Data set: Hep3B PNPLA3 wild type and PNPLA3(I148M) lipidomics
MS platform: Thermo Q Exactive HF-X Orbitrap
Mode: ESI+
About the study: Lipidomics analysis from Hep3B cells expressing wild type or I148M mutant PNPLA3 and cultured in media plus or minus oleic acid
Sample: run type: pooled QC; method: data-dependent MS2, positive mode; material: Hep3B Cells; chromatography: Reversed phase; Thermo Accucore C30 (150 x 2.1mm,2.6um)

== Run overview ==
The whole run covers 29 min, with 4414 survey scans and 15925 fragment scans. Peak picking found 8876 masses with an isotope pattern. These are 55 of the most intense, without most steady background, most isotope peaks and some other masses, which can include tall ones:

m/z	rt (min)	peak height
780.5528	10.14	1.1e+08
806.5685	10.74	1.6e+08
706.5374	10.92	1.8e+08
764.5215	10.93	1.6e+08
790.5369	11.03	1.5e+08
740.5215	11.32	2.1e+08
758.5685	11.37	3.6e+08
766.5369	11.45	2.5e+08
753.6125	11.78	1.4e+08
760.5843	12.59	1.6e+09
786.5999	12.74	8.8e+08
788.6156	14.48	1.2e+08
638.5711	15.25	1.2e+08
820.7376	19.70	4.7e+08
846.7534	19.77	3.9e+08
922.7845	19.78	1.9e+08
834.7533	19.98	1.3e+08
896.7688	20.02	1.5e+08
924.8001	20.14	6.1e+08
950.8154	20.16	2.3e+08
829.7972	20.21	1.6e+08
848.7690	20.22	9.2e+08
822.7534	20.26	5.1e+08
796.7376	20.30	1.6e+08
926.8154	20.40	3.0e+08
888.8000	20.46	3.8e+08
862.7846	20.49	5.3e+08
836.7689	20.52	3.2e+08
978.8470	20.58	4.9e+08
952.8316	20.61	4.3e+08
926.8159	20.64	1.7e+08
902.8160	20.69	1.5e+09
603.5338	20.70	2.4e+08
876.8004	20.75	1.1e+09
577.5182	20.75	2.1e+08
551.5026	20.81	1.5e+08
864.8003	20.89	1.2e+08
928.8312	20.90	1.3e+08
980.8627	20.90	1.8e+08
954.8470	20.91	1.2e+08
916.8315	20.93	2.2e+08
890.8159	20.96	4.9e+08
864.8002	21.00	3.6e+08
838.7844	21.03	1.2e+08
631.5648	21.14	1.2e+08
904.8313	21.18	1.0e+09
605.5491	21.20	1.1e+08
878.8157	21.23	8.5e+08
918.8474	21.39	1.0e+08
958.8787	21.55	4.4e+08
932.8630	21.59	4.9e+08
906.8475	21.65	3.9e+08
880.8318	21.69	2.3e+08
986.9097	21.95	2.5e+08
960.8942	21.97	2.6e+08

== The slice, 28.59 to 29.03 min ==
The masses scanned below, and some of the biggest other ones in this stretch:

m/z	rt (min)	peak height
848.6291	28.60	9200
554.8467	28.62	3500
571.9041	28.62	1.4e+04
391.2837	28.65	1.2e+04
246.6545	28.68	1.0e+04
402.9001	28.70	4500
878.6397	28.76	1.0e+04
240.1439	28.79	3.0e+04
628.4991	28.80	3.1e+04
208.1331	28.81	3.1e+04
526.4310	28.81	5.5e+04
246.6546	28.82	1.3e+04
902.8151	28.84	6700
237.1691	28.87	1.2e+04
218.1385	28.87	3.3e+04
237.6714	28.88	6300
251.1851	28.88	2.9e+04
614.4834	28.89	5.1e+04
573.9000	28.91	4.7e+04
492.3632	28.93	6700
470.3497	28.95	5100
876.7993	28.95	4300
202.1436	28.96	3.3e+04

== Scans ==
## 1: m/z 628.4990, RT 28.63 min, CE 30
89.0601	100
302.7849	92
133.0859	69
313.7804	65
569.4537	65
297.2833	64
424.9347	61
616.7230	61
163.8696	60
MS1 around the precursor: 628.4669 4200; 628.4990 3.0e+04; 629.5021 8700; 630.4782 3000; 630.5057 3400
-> Best ion formula, uncertain: C32H70NO10+. Much of the strong signal is not assigned to this ion.

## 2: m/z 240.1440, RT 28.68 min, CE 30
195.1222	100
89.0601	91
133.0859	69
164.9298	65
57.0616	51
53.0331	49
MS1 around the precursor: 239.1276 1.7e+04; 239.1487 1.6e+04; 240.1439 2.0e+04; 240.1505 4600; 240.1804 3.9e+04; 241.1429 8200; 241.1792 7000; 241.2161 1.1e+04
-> Best ion formula, uncertain: C9H22NO6+. The call may need more than this one scan. The spectrum may be mixed.
Fragment ions: 89.0601: C4H9O2+ | 133.0859: C6H13O3+ | 195.1222: C8H19O5+
Chance of each structure for C9H18O6 [M+NH4]+: 44% 2-[2-[2-(2-hydroxyethoxy)ethoxy]ethoxy]ethyl formate, O=COCCOCCOCCOCCO | 56% something else

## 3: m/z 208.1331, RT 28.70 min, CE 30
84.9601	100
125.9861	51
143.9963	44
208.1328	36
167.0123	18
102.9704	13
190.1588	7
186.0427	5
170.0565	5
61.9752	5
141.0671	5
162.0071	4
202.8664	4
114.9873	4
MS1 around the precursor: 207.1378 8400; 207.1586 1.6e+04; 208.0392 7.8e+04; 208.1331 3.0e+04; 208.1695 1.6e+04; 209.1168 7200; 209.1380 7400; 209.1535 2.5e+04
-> Best ion formula, uncertain: C12H18NO2+. The call may need more than this one scan. Much of the strong signal is not assigned to this ion. The spectrum may be mixed.

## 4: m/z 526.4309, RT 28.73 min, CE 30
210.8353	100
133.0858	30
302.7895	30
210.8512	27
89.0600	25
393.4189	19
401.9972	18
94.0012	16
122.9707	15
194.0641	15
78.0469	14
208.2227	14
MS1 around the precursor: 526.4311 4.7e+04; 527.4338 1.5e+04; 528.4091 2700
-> No formula scored well. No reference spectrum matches.

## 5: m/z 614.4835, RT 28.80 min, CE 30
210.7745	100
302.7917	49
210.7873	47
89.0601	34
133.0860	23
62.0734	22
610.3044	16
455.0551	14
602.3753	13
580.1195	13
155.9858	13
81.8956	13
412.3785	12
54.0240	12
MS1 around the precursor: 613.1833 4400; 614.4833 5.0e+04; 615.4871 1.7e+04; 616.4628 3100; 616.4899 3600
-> No formula scored well. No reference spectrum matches.

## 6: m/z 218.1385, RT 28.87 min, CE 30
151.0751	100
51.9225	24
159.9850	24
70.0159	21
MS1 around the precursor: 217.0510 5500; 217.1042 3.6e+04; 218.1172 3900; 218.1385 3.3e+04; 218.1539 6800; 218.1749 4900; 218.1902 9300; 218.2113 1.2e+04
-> Best ion formula, uncertain: C10H20NO4+. The spectrum may be mixed.
Fragment ions: 151.0751: C9H11O2+

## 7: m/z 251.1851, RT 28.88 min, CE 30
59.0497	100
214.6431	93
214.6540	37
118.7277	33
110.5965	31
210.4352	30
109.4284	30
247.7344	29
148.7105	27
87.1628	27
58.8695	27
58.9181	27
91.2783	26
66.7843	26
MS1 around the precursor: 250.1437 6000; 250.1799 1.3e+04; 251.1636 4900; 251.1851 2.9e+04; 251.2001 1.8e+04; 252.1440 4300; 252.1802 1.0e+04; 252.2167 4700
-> Best ion formula, uncertain: C12H27O5+. Much of the strong signal is not assigned to this ion. The spectrum may be mixed.

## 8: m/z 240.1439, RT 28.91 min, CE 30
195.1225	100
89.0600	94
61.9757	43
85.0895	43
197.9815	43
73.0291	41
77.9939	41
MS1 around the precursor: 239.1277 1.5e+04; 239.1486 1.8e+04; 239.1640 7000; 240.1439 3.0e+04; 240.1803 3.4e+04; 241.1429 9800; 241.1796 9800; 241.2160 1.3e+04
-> Best ion formula, uncertain: C9H22NO6+. The call may need more than this one scan. The spectrum may be mixed.
Fragment ions: 73.0291: C3H5O2+ | 89.0600: C4H9O2+ | 195.1225: C8H19O5+

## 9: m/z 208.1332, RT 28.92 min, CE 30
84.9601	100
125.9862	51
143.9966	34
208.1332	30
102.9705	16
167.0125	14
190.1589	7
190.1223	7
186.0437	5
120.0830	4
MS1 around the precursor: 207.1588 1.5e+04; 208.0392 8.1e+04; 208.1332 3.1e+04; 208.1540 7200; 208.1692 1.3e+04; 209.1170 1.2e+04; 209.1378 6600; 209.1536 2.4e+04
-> Best ion formula, uncertain: C12H18NO2+. The call may need more than this one scan. Much of the strong signal is not assigned to this ion. The spectrum may be mixed.

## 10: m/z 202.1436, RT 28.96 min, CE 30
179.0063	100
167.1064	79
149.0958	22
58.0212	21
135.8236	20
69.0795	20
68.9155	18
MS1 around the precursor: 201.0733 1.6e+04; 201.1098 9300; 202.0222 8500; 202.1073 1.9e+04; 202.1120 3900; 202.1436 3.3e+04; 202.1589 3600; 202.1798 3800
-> Best ion formula, uncertain: C10H20NO3+. The call may need more than this one scan. The spectrum may be mixed.

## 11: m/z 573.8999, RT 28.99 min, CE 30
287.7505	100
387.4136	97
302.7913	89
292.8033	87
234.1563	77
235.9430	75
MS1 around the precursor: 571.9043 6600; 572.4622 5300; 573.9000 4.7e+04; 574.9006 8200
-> Likely inorganic or metal-containing ion.

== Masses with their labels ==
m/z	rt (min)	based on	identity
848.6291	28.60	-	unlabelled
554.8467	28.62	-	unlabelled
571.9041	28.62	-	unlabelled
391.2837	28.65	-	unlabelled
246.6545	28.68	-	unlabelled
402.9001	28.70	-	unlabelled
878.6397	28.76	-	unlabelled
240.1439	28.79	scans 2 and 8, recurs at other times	tentatively C9H22NO6+ (the spectrum may be mixed) (perhaps background, or a peak's tail)
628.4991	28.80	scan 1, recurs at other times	tentatively C32H70NO10+ (the spectrum may be mixed) (perhaps background, or a peak's tail)
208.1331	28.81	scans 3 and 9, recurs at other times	tentatively C12H18NO2+ (the spectrum may be mixed) (perhaps background, or a peak's tail)
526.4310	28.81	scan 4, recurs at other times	unlabelled (perhaps background, or a peak's tail)
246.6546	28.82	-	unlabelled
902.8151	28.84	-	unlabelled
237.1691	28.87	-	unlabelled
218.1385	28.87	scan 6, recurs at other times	tentatively C10H20NO4+ (the spectrum may be mixed) (perhaps background, or a peak's tail)
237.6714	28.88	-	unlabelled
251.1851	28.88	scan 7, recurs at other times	tentatively C12H27O5+ (the spectrum may be mixed) (perhaps background, or a peak's tail)
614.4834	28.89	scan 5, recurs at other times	unlabelled (perhaps background, or a peak's tail)
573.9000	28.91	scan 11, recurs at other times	probably an inorganic or metal-containing ion (perhaps background, or a peak's tail)
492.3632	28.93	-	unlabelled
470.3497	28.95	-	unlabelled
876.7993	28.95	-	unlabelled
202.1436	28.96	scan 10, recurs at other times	tentatively C10H20NO3+ (the spectrum may be mixed) (perhaps background, or a peak's tail)